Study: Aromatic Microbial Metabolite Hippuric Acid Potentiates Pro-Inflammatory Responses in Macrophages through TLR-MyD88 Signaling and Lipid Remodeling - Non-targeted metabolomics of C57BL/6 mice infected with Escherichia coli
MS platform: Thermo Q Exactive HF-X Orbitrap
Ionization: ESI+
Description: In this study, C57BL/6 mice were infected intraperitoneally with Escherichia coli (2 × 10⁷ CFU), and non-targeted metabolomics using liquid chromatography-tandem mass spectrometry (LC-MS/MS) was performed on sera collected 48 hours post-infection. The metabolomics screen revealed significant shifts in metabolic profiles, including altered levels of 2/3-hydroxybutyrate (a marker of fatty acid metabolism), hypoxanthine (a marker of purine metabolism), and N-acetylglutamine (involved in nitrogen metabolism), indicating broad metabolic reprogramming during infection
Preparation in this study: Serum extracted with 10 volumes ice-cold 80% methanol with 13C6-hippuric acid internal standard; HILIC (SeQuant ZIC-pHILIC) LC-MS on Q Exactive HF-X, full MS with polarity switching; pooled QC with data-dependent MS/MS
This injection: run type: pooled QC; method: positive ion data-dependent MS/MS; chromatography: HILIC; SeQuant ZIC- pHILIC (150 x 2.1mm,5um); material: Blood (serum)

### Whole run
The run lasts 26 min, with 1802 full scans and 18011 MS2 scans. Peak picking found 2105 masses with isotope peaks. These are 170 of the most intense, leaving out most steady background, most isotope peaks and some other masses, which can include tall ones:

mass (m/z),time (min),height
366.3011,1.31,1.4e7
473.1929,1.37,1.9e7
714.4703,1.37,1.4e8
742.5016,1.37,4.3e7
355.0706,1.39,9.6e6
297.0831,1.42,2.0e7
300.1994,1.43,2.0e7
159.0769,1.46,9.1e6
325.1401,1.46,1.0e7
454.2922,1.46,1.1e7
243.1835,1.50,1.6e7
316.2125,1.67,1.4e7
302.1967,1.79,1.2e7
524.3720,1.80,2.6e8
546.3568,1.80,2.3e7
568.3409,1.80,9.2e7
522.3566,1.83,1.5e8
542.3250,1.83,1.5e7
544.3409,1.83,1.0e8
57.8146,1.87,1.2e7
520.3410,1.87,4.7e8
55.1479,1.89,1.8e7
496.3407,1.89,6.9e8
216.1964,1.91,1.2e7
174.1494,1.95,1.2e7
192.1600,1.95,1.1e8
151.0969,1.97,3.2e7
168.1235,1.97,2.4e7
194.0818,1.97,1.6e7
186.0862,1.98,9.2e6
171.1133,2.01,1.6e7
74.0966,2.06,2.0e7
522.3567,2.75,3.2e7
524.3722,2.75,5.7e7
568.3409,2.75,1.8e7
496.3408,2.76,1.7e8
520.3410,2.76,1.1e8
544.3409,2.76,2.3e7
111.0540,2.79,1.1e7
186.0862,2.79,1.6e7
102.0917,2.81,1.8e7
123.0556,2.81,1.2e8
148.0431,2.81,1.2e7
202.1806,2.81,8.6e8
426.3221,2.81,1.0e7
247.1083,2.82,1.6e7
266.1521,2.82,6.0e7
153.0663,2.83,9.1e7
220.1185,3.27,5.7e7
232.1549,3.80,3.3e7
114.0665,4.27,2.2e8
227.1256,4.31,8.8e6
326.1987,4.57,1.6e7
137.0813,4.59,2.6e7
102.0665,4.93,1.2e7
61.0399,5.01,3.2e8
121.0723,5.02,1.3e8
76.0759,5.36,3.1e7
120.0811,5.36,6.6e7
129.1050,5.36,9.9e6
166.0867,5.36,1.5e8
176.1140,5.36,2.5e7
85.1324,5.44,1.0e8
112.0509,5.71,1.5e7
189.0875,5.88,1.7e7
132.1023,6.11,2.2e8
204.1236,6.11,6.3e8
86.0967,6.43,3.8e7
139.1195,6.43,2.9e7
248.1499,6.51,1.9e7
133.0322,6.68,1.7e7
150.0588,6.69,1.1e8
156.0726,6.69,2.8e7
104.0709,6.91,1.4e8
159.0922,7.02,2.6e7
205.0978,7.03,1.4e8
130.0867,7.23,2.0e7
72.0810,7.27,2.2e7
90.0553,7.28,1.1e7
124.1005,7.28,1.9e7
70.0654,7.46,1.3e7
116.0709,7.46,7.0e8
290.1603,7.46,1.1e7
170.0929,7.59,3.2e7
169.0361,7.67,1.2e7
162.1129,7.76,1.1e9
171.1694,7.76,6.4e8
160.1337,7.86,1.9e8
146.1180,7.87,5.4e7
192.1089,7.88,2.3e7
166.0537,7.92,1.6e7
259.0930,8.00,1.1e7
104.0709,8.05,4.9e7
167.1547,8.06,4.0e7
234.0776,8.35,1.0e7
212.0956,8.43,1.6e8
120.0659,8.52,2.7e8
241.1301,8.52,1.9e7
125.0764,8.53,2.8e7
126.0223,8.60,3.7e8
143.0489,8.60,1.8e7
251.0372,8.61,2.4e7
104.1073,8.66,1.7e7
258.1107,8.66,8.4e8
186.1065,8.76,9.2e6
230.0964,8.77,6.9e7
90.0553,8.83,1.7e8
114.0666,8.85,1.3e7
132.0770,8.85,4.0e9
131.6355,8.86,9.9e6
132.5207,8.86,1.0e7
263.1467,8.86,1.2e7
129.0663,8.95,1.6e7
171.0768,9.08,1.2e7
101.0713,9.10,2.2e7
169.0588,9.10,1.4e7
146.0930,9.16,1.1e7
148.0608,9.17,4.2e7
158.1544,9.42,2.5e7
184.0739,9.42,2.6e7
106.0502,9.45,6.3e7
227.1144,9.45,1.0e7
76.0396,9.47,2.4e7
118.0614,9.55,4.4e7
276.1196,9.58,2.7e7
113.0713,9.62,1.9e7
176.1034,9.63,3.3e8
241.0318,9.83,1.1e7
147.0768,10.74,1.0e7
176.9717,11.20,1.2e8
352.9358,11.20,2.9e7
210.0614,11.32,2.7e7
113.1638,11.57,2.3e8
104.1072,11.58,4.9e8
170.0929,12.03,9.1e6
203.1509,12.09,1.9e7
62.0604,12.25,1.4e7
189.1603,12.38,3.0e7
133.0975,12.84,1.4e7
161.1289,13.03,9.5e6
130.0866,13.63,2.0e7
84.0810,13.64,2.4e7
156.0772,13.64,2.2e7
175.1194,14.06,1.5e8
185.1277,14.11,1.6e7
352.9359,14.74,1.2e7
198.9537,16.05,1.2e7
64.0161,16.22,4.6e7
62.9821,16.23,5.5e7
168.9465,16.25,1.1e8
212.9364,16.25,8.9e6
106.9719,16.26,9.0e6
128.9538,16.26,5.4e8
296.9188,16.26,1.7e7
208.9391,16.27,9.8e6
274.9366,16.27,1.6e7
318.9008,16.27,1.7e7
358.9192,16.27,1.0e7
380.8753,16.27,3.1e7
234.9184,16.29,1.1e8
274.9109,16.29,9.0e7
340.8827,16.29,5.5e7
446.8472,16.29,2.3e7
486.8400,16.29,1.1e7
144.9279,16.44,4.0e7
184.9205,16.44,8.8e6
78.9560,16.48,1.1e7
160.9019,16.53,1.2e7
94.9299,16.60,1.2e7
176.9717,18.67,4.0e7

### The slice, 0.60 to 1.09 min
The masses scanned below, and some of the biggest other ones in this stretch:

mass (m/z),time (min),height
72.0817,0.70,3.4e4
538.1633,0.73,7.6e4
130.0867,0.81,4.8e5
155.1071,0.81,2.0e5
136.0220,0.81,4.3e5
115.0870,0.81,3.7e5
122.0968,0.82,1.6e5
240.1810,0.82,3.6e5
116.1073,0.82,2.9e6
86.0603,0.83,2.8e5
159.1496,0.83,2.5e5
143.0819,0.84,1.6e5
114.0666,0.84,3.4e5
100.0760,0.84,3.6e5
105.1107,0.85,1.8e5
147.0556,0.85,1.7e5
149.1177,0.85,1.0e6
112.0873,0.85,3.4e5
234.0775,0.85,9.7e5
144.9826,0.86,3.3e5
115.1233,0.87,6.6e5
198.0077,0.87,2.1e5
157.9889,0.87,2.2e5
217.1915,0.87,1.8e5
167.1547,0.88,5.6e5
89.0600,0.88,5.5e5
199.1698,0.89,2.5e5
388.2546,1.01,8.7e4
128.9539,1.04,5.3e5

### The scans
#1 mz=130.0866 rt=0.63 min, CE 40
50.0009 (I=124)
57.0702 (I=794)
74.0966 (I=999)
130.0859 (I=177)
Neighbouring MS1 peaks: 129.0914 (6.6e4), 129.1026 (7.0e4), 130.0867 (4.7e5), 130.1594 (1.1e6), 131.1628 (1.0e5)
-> Composition C6H12NO2+; not identified further. (p = 0.98).
Annotated peaks:
57.0702 = C4H9+ (loss of C2H3NO2)
74.0966 = C4H12N+ (loss of C2O2)
130.0859 = C6H12NO2+ precursor

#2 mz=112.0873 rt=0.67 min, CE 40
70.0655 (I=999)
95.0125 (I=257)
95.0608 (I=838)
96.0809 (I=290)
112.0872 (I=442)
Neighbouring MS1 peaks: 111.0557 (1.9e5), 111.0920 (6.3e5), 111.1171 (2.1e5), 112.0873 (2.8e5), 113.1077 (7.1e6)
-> Composition C5H10N3+; not identified further. Possibly formed in the source. (p = 1.00).
Annotated peaks:
70.0655 = C4H8N+ (loss of CH2N2)
95.0608 = C5H7N2+ (loss of NH3)
112.0872 = C5H10N3+ precursor

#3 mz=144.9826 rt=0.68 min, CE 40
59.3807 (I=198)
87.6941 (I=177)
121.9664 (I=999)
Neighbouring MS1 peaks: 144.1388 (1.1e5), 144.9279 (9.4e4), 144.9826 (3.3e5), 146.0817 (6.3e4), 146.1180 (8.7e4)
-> Reads as inorganic or metal-containing ion. A better scan would help confirm this. (p = 0.78)

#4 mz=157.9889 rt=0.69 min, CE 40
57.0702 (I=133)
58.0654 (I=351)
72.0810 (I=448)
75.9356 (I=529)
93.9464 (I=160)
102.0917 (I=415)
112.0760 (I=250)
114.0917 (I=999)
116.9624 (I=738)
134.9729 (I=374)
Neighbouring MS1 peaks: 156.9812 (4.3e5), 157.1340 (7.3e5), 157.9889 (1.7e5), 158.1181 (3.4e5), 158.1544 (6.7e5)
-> Unassigned. The spectrum may be mixed.

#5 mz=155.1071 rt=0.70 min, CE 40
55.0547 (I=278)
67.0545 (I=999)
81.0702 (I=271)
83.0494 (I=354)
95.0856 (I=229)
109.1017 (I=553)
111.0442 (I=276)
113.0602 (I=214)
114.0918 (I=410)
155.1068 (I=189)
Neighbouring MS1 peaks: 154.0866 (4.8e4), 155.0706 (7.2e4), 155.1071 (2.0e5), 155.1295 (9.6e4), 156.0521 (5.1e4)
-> Likely formula C9H14O2 ([M+H]+, ion C9H15O2+). (p = 0.89) The spectrum may be mixed.
Annotated peaks:
55.0547 = C4H7+
67.0545 = C5H7+ (loss of C4H8O2)
81.0702 = C6H9+ (loss of C3H6O2)
83.0494 = C5H7O+ (loss of C4H8O)
95.0856 = C7H11+ (loss of C2H4O2)
109.1017 = C8H13+ (loss of CH2O2)
111.0442 = C6H7O2+ (loss of C3H8)
113.0602 = C6H9O2+ (loss of C3H6)
155.1068 = C9H15O2+ precursor

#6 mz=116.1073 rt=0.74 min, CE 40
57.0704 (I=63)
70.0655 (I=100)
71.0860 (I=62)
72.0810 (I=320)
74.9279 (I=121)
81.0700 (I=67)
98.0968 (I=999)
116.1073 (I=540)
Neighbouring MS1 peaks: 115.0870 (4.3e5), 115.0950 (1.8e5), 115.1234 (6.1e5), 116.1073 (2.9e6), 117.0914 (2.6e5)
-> Composition C6H14NO+; not identified further. (p = 1.00).
Annotated peaks:
57.0704 = C4H9+ (loss of C2H5NO)
70.0655 = C4H8N+ (loss of C2H6O)
71.0860 = C5H11+ (loss of CH3NO)
72.0810 = C4H10N+ (loss of C2H4O)
81.0700 = C6H9+ (loss of H2O + NH3)
98.0968 = C6H12N+ (loss of H2O)
116.1073 = C6H14NO+ precursor

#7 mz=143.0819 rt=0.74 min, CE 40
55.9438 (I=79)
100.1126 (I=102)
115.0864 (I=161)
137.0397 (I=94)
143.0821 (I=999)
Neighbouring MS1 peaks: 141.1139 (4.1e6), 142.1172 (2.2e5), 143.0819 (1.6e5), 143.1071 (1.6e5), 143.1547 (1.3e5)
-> Likely formula C6H10N2O2 ([M+H]+, ion C6H11N2O2+). The spectrum may be mixed.

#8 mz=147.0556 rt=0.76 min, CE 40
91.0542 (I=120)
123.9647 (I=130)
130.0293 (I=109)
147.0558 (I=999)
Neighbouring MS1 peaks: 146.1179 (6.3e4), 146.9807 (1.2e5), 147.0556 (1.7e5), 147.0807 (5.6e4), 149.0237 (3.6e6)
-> Likely formula C8H6N2O ([M+H]+, ion C8H7N2O+). (p = 0.84) The spectrum may be mixed.
Annotated peaks:
91.0542 = C7H7+ (loss of CN2O)
147.0558 = C8H7N2O+ precursor
Candidates for C8H6N2O [M+H]+, with the chance of each:
3-aminoisoindol-1-one, NC1=NC(=O)c2ccccc21 9%
2-benzofuran-1,3-diimine, N=C1OC(=N)c2ccccc21 8%
2H-phthalazin-1-one, O=c1[nH]ncc2ccccc12 5%
4-quinazolinol, Oc1ncnc2ccccc12 5%
other 73%

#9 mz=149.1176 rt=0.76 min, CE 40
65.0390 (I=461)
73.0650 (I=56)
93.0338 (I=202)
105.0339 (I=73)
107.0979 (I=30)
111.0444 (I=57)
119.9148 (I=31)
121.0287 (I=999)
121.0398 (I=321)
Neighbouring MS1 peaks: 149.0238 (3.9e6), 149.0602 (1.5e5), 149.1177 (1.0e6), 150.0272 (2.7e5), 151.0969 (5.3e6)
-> Ion formula probably C7H17O3+. The spectrum may be mixed.

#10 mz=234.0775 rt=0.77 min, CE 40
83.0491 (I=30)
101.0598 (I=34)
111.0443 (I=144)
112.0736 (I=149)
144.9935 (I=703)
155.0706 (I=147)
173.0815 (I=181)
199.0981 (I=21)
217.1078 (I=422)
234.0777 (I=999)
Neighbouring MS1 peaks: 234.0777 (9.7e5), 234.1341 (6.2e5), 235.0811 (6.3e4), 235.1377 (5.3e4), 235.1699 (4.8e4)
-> Likely formula C7H17NO4S ([M+Na]+, ion C7H17NNaO4S+). (p = 0.76).
Annotated peaks:
83.0491 = C5H7O+
101.0598 = C5H9O2+
111.0443 = C6H7O2+
112.0736 = C4H11NNaO+
144.9935 = C3H6NaO3S+ (loss of C4H11NO)
234.0777 = C7H17NNaO4S+ precursor
Candidates for C7H17NO4S [M+Na]+, with the chance of each:
C[N+](C)(CCO)CCCS(=O)(=O)[O-] 35%
other 65%

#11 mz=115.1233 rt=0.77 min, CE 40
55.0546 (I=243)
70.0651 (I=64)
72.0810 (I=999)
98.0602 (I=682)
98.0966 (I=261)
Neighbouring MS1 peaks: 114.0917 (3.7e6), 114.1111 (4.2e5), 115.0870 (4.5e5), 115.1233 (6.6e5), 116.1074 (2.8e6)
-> Composition C6H15N2+; not identified further. (p = 1.00).
Annotated peaks:
55.0546 = C4H7+ (loss of C2H8N2)
70.0651 = C4H8N+ (loss of C2H7N)
72.0810 = C4H10N+ (loss of C2H5N)
98.0966 = C6H12N+ (loss of NH3)

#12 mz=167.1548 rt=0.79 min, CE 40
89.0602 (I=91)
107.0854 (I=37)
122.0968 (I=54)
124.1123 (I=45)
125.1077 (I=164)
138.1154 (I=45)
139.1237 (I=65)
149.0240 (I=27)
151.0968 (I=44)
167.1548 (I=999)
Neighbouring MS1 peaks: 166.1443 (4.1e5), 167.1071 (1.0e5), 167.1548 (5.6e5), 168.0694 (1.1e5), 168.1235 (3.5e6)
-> Composition C10H19N2+; not identified further. (p = 0.96).
Annotated peaks:
107.0854 = C8H11+ (loss of C2H8N2)
122.0968 = C8H12N+ (loss of C2H7N)
124.1123 = C8H14N+ (loss of C2H5N)
125.1077 = C7H13N2+ (loss of C3H6)
139.1237 = C8H15N2+ (loss of C2H4)
167.1548 = C10H19N2+ precursor

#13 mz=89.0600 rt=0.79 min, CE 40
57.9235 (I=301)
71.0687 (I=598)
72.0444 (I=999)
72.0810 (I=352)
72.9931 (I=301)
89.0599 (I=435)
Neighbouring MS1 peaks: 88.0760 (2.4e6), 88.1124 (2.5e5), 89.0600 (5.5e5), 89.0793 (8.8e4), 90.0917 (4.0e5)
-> Ion formula probably C4H9O2+.

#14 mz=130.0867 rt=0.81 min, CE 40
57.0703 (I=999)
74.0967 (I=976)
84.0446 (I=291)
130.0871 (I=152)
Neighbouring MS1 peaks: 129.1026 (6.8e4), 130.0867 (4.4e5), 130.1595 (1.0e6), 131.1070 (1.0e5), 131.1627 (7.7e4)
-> Likely formula C6H11NO2 ([M+H]+, ion C6H12NO2+). (p = 0.95).
Annotated peaks:
57.0703 = C4H9+ (loss of C2H3NO2)
74.0967 = C4H12N+ (loss of C2O2)
84.0446 = C4H6NO+ (loss of C2H6O)
130.0871 = C6H12NO2+ precursor
Candidates for C6H11NO2 [M+H]+, with the chance of each:
Pipecolic acid, O=C(O)C1CCCCN1 19%
N-(2-methylpropyl)-2-oxoacetamide, CC(C)CNC(=O)C=O 4%
other 77%

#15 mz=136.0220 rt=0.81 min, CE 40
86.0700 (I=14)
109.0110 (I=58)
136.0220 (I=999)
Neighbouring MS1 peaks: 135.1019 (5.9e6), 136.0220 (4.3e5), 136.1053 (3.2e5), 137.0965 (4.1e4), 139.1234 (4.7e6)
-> Composition C7H6NS+; not identified further. A better scan would help confirm this. (p = 0.97).
Annotated peaks:
109.0110 = C6H5S+ (loss of HCN)
136.0220 = C7H6NS+ precursor

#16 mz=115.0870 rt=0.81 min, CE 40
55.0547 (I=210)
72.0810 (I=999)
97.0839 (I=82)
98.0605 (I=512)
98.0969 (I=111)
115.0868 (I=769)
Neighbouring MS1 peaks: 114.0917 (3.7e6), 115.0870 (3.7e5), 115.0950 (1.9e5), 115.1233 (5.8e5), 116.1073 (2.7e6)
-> Precursor loses NH3 to 98.0605, HNCO to 72.0810. Tentative formulas, best first: C5H11N2O+, score 0.91. If right, neutral C5H10N2O, [M+H]+. Assuming C5H11N2O+: fragment formulas: 98.0605 C5H8NO+, 72.0810 C4H10N+, 55.0547 C4H7+. The spectrum may be mixed.

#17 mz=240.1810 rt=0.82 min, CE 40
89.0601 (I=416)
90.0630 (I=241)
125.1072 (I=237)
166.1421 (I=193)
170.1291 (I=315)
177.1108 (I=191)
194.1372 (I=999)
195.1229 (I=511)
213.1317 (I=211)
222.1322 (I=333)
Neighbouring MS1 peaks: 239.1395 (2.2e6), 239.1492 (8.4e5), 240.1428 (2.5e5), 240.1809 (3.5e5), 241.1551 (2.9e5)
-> Ion formula probably C10H26NO5+. The call may need more than this one scan. The spectrum may be mixed.

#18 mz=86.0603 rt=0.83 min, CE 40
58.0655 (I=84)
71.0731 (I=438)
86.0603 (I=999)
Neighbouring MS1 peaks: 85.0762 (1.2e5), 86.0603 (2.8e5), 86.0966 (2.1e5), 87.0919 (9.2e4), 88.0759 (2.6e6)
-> Likely formula C4H7NO ([M+H]+, ion C4H8NO+).

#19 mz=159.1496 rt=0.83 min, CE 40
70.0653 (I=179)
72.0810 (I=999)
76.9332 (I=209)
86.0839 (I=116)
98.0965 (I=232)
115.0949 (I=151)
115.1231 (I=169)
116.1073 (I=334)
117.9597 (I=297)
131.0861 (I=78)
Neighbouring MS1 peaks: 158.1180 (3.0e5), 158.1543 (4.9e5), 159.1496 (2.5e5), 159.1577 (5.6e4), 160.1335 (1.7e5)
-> Likely formula C8H18N2O ([M+H]+, ion C8H19N2O+). (p = 0.86).
Annotated peaks:
70.0653 = C4H8N+ (loss of C4H11NO)
72.0810 = C4H10N+ (loss of C4H9NO)
98.0965 = C6H12N+ (loss of C2H7NO)
115.1231 = C6H15N2+ (loss of C2H4O)
116.1073 = C6H14NO+ (loss of C2H5N)

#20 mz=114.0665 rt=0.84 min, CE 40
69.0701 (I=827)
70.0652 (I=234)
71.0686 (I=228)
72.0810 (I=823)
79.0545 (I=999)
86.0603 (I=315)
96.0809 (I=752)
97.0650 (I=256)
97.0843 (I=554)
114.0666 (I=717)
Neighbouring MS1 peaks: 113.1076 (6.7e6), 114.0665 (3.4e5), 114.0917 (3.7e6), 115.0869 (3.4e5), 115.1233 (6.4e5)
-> Ion formula probably C4H8N3O+. The spectrum may be mixed.

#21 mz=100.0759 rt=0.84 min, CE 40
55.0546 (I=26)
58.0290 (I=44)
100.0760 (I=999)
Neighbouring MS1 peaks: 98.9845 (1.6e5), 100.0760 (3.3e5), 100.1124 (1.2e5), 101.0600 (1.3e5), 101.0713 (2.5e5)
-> Composition C5H10NO+; not identified further. A better scan would help confirm this. (p = 0.98).
Annotated peaks:
55.0546 = C4H7+ (loss of CH3NO)
58.0290 = C2H4NO+ (loss of C3H6)
100.0760 = C5H10NO+ precursor
Candidates for C5H9NO [M+H]+, with the chance of each:
1-Formylpyrrolidine, O=CN1CCCC1 26%
alpha-Valerolactam, CCCC1NC1=O 7%
1-amino-2-methylcyclopropane-1-carbaldehyde, CC1CC1(N)C=O 3%
other 64%

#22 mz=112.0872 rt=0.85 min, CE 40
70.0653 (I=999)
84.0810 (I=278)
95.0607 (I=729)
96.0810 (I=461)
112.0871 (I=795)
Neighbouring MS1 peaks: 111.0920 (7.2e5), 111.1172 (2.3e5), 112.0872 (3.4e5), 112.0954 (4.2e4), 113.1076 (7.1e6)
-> Composition C5H10N3+; not identified further. Possibly formed in the source. (p = 1.00).
Annotated peaks:
70.0653 = C4H8N+ (loss of CH2N2)
95.0607 = C5H7N2+ (loss of NH3)
112.0871 = C5H10N3+ precursor

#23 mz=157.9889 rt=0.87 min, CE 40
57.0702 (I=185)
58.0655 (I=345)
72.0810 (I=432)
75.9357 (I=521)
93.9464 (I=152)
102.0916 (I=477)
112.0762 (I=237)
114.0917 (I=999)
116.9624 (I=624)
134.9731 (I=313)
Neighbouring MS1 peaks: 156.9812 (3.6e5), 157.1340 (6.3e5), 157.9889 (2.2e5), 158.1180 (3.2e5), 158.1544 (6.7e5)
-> Unassigned. The spectrum may be mixed.

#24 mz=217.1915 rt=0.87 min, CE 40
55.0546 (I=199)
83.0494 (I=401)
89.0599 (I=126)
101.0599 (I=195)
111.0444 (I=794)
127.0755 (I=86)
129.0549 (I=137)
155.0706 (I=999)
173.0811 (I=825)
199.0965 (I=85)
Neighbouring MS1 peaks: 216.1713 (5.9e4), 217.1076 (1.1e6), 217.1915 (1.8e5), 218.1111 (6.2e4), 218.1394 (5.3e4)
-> Fragments with one fitting formula: 101.0599 C5H9O2+, 89.0599 C4H9O2+, 55.0546 C4H7+. The spectrum may be mixed.

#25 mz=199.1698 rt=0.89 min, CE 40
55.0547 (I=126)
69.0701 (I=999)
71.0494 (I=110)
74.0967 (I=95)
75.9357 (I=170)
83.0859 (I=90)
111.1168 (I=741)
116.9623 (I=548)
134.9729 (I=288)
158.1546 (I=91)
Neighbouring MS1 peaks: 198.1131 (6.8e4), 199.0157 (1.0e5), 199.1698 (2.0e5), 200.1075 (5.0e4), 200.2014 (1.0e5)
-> Composition C12H23O2+; not identified further. (p = 0.99).
Annotated peaks:
55.0547 = C4H7+
69.0701 = C5H9+
71.0494 = C4H7O+
83.0859 = C6H11+
111.1168 = C8H15+ (loss of C4H8O2)
Candidates, with the chance of each:
CC(C)C(=O)OCC(C)(C)C(O)C(C)C as [M+H-H2O]+ 13%
oct-1-en-3-yl 2-methylpropanoate, C=CC(CCCCC)OC(=O)C(C)C as [M+H]+ 3%
other 84%

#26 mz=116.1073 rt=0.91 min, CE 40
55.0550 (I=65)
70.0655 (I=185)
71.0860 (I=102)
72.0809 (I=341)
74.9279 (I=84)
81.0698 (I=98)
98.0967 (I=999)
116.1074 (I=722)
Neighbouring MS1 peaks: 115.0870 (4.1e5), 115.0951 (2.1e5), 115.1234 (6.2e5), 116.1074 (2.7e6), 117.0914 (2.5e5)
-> Composition C6H14NO+; not identified further. (p = 1.00).
Annotated peaks:
55.0550 = C4H7+ (loss of C2H7NO)
70.0655 = C4H8N+ (loss of C2H6O)
71.0860 = C5H11+ (loss of CH3NO)
72.0809 = C4H10N+ (loss of C2H4O)
81.0698 = C6H9+ (loss of H2O + NH3)
98.0967 = C6H12N+ (loss of H2O)
116.1074 = C6H14NO+ precursor

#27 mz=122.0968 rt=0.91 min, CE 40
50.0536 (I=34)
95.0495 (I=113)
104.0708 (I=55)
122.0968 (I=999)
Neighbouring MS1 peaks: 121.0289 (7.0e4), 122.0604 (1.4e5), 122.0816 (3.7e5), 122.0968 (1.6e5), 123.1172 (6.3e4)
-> Ion formula probably C8H12N+. The spectrum may be mixed.

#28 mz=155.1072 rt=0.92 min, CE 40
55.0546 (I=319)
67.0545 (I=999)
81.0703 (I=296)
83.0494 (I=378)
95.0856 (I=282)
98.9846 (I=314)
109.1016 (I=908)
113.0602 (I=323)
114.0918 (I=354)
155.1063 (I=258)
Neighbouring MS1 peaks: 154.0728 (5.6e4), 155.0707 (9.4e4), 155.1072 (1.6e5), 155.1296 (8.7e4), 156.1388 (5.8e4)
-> Likely formula C9H14O2 ([M+H]+, ion C9H15O2+). (p = 0.89) The spectrum may be mixed.
Annotated peaks:
55.0546 = C4H7+
67.0545 = C5H7+ (loss of C4H8O2)
81.0703 = C6H9+ (loss of C3H6O2)
83.0494 = C5H7O+ (loss of C4H8O)
95.0856 = C7H11+ (loss of C2H4O2)
109.1016 = C8H13+ (loss of CH2O2)
113.0602 = C6H9O2+ (loss of C3H6)
155.1063 = C9H15O2+ precursor

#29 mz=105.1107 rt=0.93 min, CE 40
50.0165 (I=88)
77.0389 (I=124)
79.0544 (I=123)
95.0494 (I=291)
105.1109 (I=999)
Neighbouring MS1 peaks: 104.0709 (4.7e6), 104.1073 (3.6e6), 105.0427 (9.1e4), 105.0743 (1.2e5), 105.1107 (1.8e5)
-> Ion formula probably C5H14NO+. The selected precursor is its M+1 isotope peak. The spectrum may be mixed.

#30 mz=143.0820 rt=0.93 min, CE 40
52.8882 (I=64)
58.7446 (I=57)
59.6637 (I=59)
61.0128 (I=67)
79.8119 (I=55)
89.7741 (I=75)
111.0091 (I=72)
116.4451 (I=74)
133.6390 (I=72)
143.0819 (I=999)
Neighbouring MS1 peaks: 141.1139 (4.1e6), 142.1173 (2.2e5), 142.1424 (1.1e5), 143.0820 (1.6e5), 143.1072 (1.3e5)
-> Composition C6H11N2O2+; not identified further. A better scan would help confirm this. The spectrum may be mixed.

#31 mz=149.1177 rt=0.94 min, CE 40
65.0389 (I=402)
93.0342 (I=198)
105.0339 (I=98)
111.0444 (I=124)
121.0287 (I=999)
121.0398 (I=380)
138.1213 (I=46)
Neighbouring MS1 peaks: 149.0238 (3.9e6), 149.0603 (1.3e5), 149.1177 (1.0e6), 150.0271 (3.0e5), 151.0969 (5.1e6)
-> Ion formula probably C7H17O3+. The spectrum may be mixed.

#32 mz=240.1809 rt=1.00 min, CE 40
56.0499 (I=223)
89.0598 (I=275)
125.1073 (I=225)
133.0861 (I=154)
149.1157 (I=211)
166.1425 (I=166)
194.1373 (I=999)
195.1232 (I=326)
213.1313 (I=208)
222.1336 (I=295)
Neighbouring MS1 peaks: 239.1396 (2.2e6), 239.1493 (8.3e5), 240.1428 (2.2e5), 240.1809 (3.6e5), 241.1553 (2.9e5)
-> Ion formula probably C10H26NO5+. The call may need more than this one scan. The spectrum may be mixed.

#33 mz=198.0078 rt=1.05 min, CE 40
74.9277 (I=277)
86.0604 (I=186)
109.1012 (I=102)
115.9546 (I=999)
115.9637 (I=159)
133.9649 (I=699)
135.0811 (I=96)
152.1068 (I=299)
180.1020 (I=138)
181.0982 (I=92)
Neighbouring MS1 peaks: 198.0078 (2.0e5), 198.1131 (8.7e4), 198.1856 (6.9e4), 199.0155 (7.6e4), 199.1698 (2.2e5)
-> Reads as inorganic or metal-containing ion. (p = 0.80)

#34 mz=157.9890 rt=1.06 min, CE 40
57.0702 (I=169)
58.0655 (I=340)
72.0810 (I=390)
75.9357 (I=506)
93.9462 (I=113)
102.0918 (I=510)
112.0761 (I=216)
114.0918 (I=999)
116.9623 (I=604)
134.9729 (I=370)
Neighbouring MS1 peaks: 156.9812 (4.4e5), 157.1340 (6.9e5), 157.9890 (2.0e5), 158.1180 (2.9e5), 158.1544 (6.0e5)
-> No confident match or formula. The spectrum may be mixed.

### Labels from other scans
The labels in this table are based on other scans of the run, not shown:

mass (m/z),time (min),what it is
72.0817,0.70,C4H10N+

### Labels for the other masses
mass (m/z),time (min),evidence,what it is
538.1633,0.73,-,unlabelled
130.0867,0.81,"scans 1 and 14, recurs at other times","probably C6H11NO2 [M+H]+ (perhaps background, or a peak's tail)"
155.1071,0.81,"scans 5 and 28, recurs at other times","probably C9H14O2 [M+H]+ (the spectrum may be mixed) (perhaps background, or a peak's tail)"
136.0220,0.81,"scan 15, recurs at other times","probably C7H6NS+ (perhaps background, or a peak's tail)"
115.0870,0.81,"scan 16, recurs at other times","unlabelled (perhaps background, or a peak's tail)"
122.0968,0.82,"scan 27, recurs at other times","tentatively C8H12N+ (the spectrum may be mixed) (perhaps background, or a peak's tail)"
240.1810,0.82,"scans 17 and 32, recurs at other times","tentatively C10H26NO5+ (the spectrum may be mixed) (perhaps background, or a peak's tail)"
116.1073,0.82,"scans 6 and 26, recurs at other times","C6H14NO+ (perhaps background, or a peak's tail)"
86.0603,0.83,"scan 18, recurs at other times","probably C4H7NO [M+H]+ (perhaps background, or a peak's tail)"
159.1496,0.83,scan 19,probably C8H18N2O [M+H]+
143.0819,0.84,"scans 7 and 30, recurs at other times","probably C6H10N2O2 [M+H]+ (the spectrum may be mixed) (perhaps background, or a peak's tail)"
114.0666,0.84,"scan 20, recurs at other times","tentatively C4H8N3O+ (the spectrum may be mixed) (perhaps background, or a peak's tail)"
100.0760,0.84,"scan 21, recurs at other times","probably C5H10NO+ (perhaps background, or a peak's tail)"
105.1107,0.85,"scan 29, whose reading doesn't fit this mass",unlabelled
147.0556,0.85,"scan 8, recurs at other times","probably C8H6N2O [M+H]+ (the spectrum may be mixed) (perhaps background, or a peak's tail)"
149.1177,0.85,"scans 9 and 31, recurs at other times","tentatively C7H17O3+ (the spectrum may be mixed) (perhaps background, or a peak's tail)"
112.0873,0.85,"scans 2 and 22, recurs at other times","C5H10N3+ (perhaps background, or a peak's tail)"
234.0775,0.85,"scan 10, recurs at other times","probably C7H17NO4S [M+Na]+ (perhaps background, or a peak's tail)"
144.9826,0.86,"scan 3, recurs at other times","probably an inorganic or metal-containing ion (perhaps background, or a peak's tail)"
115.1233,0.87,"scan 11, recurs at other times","C6H15N2+ (perhaps background, or a peak's tail)"
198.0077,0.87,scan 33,probably an inorganic or metal-containing ion
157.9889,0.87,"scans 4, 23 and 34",unlabelled
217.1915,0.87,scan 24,unlabelled
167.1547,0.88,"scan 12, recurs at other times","C10H19N2+ (perhaps background, or a peak's tail)"
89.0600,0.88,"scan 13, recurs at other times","tentatively C4H9O2+ (perhaps background, or a peak's tail)"
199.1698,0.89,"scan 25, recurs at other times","C12H23O2+ (perhaps background, or a peak's tail)"
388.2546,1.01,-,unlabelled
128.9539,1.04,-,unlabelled